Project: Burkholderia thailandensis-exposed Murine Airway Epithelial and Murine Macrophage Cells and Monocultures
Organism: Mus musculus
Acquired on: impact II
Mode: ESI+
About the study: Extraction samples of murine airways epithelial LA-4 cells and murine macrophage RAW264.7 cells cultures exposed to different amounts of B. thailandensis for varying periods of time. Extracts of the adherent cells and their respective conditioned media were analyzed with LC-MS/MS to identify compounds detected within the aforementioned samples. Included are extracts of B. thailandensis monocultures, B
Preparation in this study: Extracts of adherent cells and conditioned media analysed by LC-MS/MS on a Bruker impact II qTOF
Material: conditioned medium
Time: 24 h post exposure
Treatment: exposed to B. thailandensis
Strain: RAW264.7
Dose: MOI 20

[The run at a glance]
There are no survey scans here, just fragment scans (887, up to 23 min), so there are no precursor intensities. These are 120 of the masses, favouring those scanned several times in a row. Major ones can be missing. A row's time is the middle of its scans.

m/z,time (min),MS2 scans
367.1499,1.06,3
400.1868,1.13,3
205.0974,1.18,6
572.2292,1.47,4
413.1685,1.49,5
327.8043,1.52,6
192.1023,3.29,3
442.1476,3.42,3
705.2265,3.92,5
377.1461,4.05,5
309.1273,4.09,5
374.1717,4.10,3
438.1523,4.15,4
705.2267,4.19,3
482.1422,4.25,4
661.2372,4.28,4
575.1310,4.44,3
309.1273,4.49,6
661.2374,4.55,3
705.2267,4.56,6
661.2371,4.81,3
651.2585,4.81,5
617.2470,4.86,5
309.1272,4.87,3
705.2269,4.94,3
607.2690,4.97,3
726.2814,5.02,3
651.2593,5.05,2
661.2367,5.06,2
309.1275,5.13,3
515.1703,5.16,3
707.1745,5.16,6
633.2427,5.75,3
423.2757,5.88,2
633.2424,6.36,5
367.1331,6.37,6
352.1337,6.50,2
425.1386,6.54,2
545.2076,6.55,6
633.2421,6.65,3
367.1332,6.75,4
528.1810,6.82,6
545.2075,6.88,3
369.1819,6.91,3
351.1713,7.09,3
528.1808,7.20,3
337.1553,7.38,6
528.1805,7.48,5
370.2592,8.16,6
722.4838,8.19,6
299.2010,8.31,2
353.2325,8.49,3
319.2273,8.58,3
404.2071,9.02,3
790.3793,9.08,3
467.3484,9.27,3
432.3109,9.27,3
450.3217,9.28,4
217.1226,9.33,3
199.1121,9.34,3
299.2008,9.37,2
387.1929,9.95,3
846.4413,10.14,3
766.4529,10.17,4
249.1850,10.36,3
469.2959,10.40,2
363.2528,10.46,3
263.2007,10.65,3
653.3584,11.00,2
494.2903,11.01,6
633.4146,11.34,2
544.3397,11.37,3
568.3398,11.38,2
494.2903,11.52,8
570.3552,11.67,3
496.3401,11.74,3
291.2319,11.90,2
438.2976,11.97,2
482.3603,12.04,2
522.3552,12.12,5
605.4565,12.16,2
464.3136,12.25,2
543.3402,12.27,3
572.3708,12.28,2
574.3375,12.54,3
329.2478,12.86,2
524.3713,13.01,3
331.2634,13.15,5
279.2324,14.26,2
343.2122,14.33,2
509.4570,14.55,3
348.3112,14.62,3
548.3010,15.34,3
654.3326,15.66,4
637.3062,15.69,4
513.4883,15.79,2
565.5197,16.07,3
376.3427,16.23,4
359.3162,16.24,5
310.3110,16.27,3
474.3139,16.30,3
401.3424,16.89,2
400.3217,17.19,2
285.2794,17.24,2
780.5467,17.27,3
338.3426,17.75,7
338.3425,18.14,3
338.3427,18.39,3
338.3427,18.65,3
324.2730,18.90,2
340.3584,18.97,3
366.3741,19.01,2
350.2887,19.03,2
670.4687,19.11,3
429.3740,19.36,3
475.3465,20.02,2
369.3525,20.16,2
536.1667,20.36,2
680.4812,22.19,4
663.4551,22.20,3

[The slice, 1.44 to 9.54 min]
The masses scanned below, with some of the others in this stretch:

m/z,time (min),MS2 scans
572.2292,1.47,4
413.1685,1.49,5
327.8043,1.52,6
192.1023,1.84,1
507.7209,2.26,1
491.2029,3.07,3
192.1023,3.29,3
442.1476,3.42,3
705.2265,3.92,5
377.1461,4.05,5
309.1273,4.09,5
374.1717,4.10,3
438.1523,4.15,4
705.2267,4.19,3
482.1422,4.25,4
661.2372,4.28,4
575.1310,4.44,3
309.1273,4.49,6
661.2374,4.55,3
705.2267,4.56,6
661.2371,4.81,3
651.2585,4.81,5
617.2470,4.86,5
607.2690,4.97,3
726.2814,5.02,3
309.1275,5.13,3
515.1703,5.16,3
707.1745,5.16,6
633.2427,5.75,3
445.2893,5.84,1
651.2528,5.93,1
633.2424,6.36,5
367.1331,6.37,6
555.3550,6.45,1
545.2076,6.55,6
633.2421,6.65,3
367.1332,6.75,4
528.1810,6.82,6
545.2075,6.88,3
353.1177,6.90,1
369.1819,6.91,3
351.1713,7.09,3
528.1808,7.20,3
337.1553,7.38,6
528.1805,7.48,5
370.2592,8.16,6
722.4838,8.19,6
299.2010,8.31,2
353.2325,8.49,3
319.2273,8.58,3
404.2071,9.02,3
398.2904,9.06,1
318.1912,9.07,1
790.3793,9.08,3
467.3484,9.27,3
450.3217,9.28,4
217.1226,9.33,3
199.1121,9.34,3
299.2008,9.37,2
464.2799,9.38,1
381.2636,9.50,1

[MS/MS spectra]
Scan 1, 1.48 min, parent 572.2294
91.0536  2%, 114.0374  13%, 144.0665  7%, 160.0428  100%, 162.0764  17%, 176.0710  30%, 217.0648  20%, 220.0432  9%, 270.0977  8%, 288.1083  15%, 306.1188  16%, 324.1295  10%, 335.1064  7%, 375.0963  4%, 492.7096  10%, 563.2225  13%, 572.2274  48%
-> Small ions: 162.0764 C6H12NO4+, 144.0665 C6H10NO3+.

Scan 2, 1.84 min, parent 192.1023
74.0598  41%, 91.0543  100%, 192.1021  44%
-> Composition C11H14NO2+; not identified further. Confidence 0.99.
Assigned peaks:
  74.0598 C3H8NO+
  91.0543 C7H7+
  192.1021 C11H14NO2+ precursor

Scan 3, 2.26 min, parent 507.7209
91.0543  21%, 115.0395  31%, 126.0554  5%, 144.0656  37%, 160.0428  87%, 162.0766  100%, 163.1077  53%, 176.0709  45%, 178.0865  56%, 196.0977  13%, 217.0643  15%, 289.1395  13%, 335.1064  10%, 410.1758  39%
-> Small ions: 163.1077 C6H15N2O3+, 144.0656 C6H10NO3+, 126.0554 C6H8NO2+, 115.0395 C5H7O3+, 91.0543 C7H7+. Possible markers: 91.0543 (benzyl or tropylium).

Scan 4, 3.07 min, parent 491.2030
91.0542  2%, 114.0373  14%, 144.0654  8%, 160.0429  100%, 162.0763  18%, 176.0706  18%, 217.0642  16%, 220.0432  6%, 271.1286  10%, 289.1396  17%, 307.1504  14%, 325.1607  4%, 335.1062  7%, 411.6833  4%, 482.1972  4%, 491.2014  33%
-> Candidate ion formulas, none certain: C25H35N2O4S2+, score 0.21. Small ions: 144.0654 C6H10NO3+.

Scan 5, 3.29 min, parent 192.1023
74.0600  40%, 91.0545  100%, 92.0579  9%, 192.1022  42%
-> Composition C11H14NO2+; not identified further. Confidence 0.98.
Assigned peaks:
  74.0600 C3H8NO+
  91.0545 C7H7+
  192.1022 C11H14NO2+ precursor

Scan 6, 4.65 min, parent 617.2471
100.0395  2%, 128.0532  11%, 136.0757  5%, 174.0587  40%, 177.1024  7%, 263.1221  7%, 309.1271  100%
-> Composition C30H41N4O6S2+; not identified further. Confidence 0.96. Likely class: Carboxylic acids and derivatives.
Assigned peaks:
  128.0532 C6H10NS+
  136.0757 C8H10NO+
  174.0587 C7H12NO2S+
  177.1024 C10H13N2O+
  263.1221 C14H19N2OS+

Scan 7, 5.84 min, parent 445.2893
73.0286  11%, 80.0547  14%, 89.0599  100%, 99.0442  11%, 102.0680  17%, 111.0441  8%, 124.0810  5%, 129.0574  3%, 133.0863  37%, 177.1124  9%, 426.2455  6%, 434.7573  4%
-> Small ions: 133.0863 C6H13O3+, 111.0441 C6H7O2+, 99.0442 C5H7O2+, 89.0599 C4H9O2+, 73.0286 C3H5O2+. Possible markers: 133.0863 (polyethylene glycol unit), 89.0599 (polyethylene glycol unit).

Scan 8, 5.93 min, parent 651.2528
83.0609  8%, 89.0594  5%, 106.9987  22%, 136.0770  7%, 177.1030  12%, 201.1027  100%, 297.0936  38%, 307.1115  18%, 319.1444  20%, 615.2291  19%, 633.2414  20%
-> Mass differences fit H2O to 633.2414. Small ions: 89.0594 C4H9O2+, 83.0609 C4H7N2+.

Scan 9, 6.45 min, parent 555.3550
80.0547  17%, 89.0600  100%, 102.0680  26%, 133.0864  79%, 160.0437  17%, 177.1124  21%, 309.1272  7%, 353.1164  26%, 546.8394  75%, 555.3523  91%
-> Small ions: 133.0864 C6H13O3+, 89.0600 C4H9O2+. Possible markers: 133.0864 (polyethylene glycol unit), 89.0600 (polyethylene glycol unit).

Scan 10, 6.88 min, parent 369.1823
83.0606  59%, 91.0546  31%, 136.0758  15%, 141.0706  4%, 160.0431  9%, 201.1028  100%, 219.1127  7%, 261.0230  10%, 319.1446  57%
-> Ion C21H25N2O4+, likely [M+H]+ of C21H24N2O4; structure open. Confidence 0.87.
Assigned peaks:
  83.0606 C4H7N2+
  91.0546 C7H7+
  136.0758 C8H10NO+
  141.0706 C11H9+
  201.1028 C12H13N2O+
  219.1127 C12H15N2O2+
  319.1446 C20H19N2O2+

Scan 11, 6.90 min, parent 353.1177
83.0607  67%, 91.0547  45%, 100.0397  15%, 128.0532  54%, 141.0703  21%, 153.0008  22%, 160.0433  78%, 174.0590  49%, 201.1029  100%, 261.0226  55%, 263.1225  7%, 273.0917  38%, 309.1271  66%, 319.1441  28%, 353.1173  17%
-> Ion C16H21N2O5S+, likely [M+H]+ of C16H20N2O5S; structure open. Confidence 0.85.
Structure candidates for C16H20N2O5S [M+H]+, most likely first:
  Benzylpenicilloic acid, CC1(C)SC(C(NC(=O)Cc2ccccc2)C(=O)O)NC1C(=O)O: 47%
  CC1(C)C(C(=O)O)N2C(=O)C(NC(=O)Cc3ccccc3)C2[SH]1O: 13%
  CC1(C)SCC(NC(=O)OCc2ccccc2)C(=O)NC1C(=O)O: 4%
  none of these: 36%
Assigned peaks:
  83.0607 C4H7N2+
  91.0547 C7H7+
  100.0397 C4H6NO2+
  128.0532 C6H10NS+
  141.0703 C11H9+
  153.0008 C7H5O2S+
  160.0433 C6H10NO2S+
  174.0590 C7H12NO2S+
  201.1029 C12H13N2O+
  261.0226 C13H9O4S+
  263.1225 C14H19N2OS+
  273.0917 C11H17N2O4S+
  309.1271 C15H21N2O3S+
  353.1173 C16H21N2O5S+ precursor

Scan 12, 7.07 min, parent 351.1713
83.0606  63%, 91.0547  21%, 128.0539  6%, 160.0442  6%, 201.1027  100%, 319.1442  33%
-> Best ion formula, uncertain: C21H23N2O3+. This ion alone may not settle the call. Confidence 0.70.
Assigned peaks:
  83.0606 C4H7N2+
  91.0547 C7H7+
  201.1027 C12H13N2O+
  319.1442 C20H19N2O2+

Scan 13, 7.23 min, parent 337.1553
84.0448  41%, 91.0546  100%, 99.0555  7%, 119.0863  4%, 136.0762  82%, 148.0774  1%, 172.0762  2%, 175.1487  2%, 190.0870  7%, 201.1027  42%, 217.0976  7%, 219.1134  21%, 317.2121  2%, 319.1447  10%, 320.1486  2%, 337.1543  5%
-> Composition C20H21N2O3+; not identified further. Confidence 0.98.
Assigned peaks:
  84.0448 C4H6NO+
  91.0546 C7H7+
  99.0555 C4H7N2O+
  119.0863 C9H11+
  136.0762 C8H10NO+
  190.0870 C11H12NO2+
  201.1027 C12H13N2O+
  217.0976 C12H13N2O2+
  219.1134 C12H15N2O2+
  319.1447 C20H19N2O2+
  337.1543 C20H21N2O3+ precursor

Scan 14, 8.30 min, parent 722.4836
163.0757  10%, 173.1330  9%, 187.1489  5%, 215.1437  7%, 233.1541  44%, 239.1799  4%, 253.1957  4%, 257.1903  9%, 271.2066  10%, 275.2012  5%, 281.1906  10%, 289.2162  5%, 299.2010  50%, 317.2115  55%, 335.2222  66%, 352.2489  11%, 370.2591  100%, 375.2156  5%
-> [2M+NH4]+ of C20H32O5; probably Prostaglandin E2, CCCCCC(O)C=CC1C(O)CC(=O)C1CC=CCCCC(=O)O or a near isomer. Confidence 0.80. Likely class: Fatty Acyls. This ion alone may not settle the call.
Assigned peaks:
  163.0757 C10H11O2+
  173.1330 C13H17+
  187.1489 C14H19+
  215.1437 C15H19O+
  233.1541 C15H21O2+
  239.1799 C18H23+
  257.1903 C18H25O+
  271.2066 C19H27O+
  275.2012 C18H27O2+
  281.1906 C20H25O+
  289.2162 C19H29O2+
  299.2010 C20H27O2+
  317.2115 C20H29O3+
  335.2222 C20H31O4+
  352.2489 C20H34NO4+
  370.2591 C20H36NO5+
  375.2156 C22H31O5+

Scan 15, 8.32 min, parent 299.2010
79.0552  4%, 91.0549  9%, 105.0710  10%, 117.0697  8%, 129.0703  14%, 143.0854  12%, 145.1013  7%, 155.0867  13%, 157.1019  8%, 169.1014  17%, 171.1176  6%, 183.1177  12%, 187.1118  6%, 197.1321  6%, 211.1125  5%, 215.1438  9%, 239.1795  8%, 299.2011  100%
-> Composition C20H27O2+; not identified further. Confidence 1.00.
Assigned peaks:
  79.0552 C6H7+
  91.0549 C7H7+
  105.0710 C8H9+
  117.0697 C9H9+
  129.0703 C10H9+
  143.0854 C11H11+
  145.1013 C11H13+
  157.1019 C12H13+
  169.1014 C13H13+
  171.1176 C13H15+
  183.1177 C14H15+
  187.1118 C13H15O+
  197.1321 C15H17+
  211.1125 C15H15O+
  215.1438 C15H19O+
  239.1795 C18H23+
  299.2011 C20H27O2+ precursor

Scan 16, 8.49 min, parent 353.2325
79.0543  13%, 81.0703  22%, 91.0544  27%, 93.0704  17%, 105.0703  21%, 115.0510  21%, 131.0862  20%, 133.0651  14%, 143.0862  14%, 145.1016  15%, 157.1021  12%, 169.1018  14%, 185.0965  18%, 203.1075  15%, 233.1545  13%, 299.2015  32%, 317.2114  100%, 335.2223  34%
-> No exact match. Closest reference: 15(R)-15-methyl Prostaglandin D2, CCCCCC(C)(O)C=CC1C(=O)CC(O)C1CC=CCCCC(=O)O ([M+H]+ 367.2479), shifted by -14.0157 (-CH2). Likely C20H32O5, observed as [M+H]+. The scaffold is a hypothesis.
Assigned peaks:
  79.0543 C6H7+
  81.0703 C6H9+
  91.0544 C7H7+
  93.0704 C7H9+
  105.0703 C8H9+
  131.0862 C10H11+
  133.0651 C9H9O+
  143.0862 C11H11+
  145.1016 C11H13+
  157.1021 C12H13+
  169.1018 C13H13+
  233.1545 C15H21O2+
  299.2015 C20H27O2+
  317.2114 C20H29O3+
  335.2223 C20H31O4+

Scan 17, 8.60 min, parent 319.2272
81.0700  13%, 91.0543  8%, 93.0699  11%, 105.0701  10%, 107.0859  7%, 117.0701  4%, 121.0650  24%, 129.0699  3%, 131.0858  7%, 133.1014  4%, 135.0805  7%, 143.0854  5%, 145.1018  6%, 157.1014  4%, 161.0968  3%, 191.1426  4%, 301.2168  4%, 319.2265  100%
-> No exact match. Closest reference: 8-[3-oxo-2-[(E)-pent-2-enyl]cyclopenten-1-yl]octanoic acid, CCC=CCC1=C(CCCCCCCC(=O)O)CCC1=O ([M+H]+ 293.2111), shifted by +26.0157 (+C2H2). Ion C20H31O3+, neutral C20H30O3. Treat the relationship as a lead only.
Assigned peaks:
  81.0700 C6H9+
  91.0543 C7H7+
  93.0699 C7H9+
  105.0701 C8H9+
  107.0859 C8H11+
  117.0701 C9H9+
  121.0650 C8H9O+
  129.0699 C10H9+
  131.0858 C10H11+
  133.1014 C10H13+
  135.0805 C9H11O+
  143.0854 C11H11+
  145.1018 C11H13+
  157.1014 C12H13+
  161.0968 C11H13O+
  191.1426 C13H19O+
  301.2168 C20H29O2+
  319.2265 C20H31O3+ precursor

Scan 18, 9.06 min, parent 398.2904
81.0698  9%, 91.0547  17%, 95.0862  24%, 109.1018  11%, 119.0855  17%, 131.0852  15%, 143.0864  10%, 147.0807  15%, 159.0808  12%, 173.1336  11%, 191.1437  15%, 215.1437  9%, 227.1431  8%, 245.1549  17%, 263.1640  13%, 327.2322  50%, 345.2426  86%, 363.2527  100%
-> Ion C22H40NO5+, likely [M+NH4]+ of C22H36O5; structure open. Confidence 0.80. Likely class: Fatty Acyls.
Structure candidates for C22H36O5 [M+NH4]+, most likely first:
  C=CC(O)(CC=CC1C(O)CC(=O)C1CCCCCCC(=O)O)CCCC: 12%
  CCCCCC(O)C=CC1CC(C)(C)C(=O)C1CC(=O)CCCCC(=O)O: 7%
  CCCC(O)(CC=CC1C(=O)CC(O)C1CCCCCCC(=O)O)C1CC1: 6%
  Dihomo-PGI2, CCCCCC(O)C=CC1C(O)CC2OC(=CCCCCCC(=O)O)CC21: 4%
  CCCCCC(O)C=CC1C(CCCCCCC(=O)O)=C(C(C)=O)CC1O: 4%
  none of these: 67%
Assigned peaks:
  81.0698 C6H9+
  91.0547 C7H7+
  95.0862 C7H11+
  109.1018 C8H13+
  119.0855 C9H11+
  131.0852 C10H11+
  143.0864 C11H11+
  147.0807 C10H11O+
  159.0808 C11H11O+
  173.1336 C13H17+
  191.1437 C13H19O+
  215.1437 C15H19O+
  327.2322 C22H31O2+
  345.2426 C22H33O3+
  363.2527 C22H35O4+

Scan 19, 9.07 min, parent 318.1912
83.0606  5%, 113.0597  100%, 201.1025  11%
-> Best ion formula, uncertain: C15H28NO6+. Confidence 0.84.
Assigned peaks:
  113.0597 C6H9O2+

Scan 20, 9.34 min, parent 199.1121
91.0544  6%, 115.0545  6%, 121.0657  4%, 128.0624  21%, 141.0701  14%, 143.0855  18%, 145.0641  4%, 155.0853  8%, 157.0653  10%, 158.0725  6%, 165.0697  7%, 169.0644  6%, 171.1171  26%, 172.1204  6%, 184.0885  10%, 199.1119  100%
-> Composition C14H15O+; not identified further. Confidence 1.00.
Assigned peaks:
  91.0544 C7H7+
  115.0545 C9H7+
  121.0657 C8H9O+
  128.0624 C10H8+•
  141.0701 C11H9+
  143.0855 C11H11+
  145.0641 C10H9O+
  155.0853 C12H11+
  157.0653 C11H9O+
  158.0725 C11H10O+•
  165.0697 C13H9+
  169.0644 C12H9O+
  171.1171 C13H15+
  184.0885 C13H12O+•
  199.1119 C14H15O+ precursor

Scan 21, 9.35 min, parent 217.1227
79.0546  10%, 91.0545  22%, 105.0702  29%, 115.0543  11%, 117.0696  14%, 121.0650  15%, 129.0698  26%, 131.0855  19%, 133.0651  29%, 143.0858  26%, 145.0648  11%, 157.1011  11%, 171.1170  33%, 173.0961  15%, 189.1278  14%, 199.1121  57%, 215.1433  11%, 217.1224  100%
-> Composition C14H17O2+; not identified further. Confidence 1.00.
Assigned peaks:
  79.0546 C6H7+
  91.0545 C7H7+
  105.0702 C8H9+
  115.0543 C9H7+
  117.0696 C9H9+
  121.0650 C8H9O+
  129.0698 C10H9+
  131.0855 C10H11+
  133.0651 C9H9O+
  143.0858 C11H11+
  145.0648 C10H9O+
  157.1011 C12H13+
  171.1170 C13H15+
  173.0961 C12H13O+
  189.1278 C13H17O+
  199.1121 C14H15O+
  217.1224 C14H17O2+ precursor

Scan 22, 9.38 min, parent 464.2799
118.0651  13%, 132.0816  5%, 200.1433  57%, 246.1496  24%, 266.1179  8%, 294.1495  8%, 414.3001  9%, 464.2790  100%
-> Candidate ion formulas, none certain: C29H38NO4+, score 0.89. If right, neutral C29H37NO4, [M+H]+. Assuming C29H38NO4+: peaks explained: 294.1495 C19H20NO2+, 266.1179 C17H16NO2+, 246.1496 C15H20NO2+, 200.1433 C14H18N+, 132.0816 C9H10N+, 118.0651 C8H8N+.

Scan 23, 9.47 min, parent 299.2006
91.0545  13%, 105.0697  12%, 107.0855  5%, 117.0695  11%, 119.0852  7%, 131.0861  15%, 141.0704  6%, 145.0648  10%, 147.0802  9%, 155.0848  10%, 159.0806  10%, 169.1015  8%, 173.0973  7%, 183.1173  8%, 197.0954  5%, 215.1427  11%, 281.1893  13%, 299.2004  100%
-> Composition C20H27O2+; not identified further. Confidence 1.00.
Assigned peaks:
  91.0545 C7H7+
  105.0697 C8H9+
  107.0855 C8H11+
  117.0695 C9H9+
  119.0852 C9H11+
  131.0861 C10H11+
  141.0704 C11H9+
  145.0648 C10H9O+
  147.0802 C10H11O+
  155.0848 C12H11+
  159.0806 C11H11O+
  169.1015 C13H13+
  173.0973 C12H13O+
  183.1173 C14H15+
  215.1427 C15H19O+
  281.1893 C20H25O+
  299.2004 C20H27O2+ precursor

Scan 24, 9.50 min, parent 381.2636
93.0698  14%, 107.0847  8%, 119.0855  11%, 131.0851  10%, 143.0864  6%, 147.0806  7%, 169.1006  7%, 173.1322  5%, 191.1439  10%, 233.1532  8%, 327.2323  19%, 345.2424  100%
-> Composition C22H37O5+; not identified further. Confidence 0.97.
Structure candidates for C22H36O5 [M+H]+, most likely first:
  Dihomo-PGI2, CCCCCC(O)C=CC1C(O)CC2OC(=CCCCCCC(=O)O)CC21: 17%
  CCCCCC(O)C=CC1C(CCCCCCC(=O)O)=C(C(C)=O)CC1O: 4%
  none of these: 79%
Assigned peaks:
  93.0698 C7H9+
  119.0855 C9H11+
  131.0851 C10H11+
  143.0864 C11H11+
  147.0806 C10H11O+
  169.1006 C13H13+
  173.1322 C13H17+
  191.1439 C13H19O+
  233.1532 C15H21O2+
  327.2323 C22H31O2+
  345.2424 C22H33O3+

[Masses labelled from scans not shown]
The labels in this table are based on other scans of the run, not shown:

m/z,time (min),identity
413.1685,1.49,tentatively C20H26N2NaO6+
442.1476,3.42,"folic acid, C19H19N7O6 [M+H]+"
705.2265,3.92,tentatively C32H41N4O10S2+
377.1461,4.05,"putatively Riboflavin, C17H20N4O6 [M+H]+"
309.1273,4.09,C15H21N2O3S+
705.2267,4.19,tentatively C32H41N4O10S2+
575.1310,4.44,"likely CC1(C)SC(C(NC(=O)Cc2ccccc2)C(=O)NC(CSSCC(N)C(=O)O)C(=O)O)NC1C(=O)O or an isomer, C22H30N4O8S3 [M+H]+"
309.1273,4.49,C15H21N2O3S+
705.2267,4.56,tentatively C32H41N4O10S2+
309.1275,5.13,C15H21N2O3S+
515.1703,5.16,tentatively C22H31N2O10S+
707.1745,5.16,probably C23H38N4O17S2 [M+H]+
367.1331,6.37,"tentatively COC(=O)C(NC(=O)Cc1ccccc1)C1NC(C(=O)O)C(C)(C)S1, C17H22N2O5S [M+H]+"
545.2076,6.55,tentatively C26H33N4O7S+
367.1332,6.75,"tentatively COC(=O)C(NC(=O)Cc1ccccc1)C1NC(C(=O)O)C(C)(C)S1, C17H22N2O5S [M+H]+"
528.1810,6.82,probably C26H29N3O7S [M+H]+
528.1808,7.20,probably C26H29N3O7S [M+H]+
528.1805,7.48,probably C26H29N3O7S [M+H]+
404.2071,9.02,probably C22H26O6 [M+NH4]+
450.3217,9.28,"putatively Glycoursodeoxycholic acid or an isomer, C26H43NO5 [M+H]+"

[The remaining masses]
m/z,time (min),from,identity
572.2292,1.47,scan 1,not assigned
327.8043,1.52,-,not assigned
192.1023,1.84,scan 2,C11H14NO2+
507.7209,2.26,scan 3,not assigned
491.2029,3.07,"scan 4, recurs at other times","not assigned (perhaps background, or a peak's tail)"
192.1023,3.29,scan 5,C11H14NO2+
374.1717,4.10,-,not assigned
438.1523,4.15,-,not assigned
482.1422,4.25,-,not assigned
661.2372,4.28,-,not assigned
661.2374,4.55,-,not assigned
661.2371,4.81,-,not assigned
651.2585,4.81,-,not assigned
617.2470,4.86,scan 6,C30H41N4O6S2+
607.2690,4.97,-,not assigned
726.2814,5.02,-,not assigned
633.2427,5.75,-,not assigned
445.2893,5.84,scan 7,not assigned
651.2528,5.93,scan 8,not assigned
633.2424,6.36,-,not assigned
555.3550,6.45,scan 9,not assigned
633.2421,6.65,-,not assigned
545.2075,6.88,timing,probably [M+NH4]+ of the molecule that gives 528.1810 (C26H29N3O7S)
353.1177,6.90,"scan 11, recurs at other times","probably C16H20N2O5S [M+H]+ (perhaps background, or a peak's tail)"
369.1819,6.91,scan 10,probably C21H24N2O4 [M+H]+
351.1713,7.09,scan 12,tentatively C21H23N2O3+
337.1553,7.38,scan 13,C20H21N2O3+
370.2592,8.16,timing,probably [M+NH4]+ of the molecule that gives 722.4838 (likely Prostaglandin E2 or an isomer)
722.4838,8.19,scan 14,"likely Prostaglandin E2 or an isomer, C20H32O5 [2M+NH4]+"
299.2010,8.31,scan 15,C20H27O2+
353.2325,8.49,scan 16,probably C20H32O5 [M+H]+
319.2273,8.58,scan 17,probably C20H30O3 [M+H]+
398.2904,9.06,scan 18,probably C22H36O5 [M+NH4]+
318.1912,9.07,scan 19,tentatively C15H28NO6+
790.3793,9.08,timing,probably [2M+NH4]+ of the molecule that gives 404.2071 (C22H26O6)
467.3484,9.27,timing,probably [M+NH4]+ of the molecule that gives 450.3217 (putatively Glycoursodeoxycholic acid or an isomer)
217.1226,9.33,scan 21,C14H17O2+
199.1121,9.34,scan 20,C14H15O+
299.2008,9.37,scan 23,C20H27O2+
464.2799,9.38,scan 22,not assigned
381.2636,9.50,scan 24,C22H37O5+

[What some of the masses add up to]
- At 6.82 min, 2 masses probably come from one molecule, C26H29N3O7S: 528.1810 [M+H]+ and 545.2075 [M+NH4]+.
- At 8.19 min, 2 masses probably come from one molecule, likely Prostaglandin E2 or an isomer (C20H32O5): 722.4838 [2M+NH4]+ and 370.2592 [M+NH4]+.
- At 9.02 min, 2 masses probably come from one molecule, C22H26O6: 404.2071 [M+NH4]+ and 790.3793 [2M+NH4]+.
- At 9.28 min, 2 masses probably come from one molecule, putatively Glycoursodeoxycholic acid or an isomer (C26H43NO5): 450.3217 [M+H]+ and 467.3484 [M+NH4]+.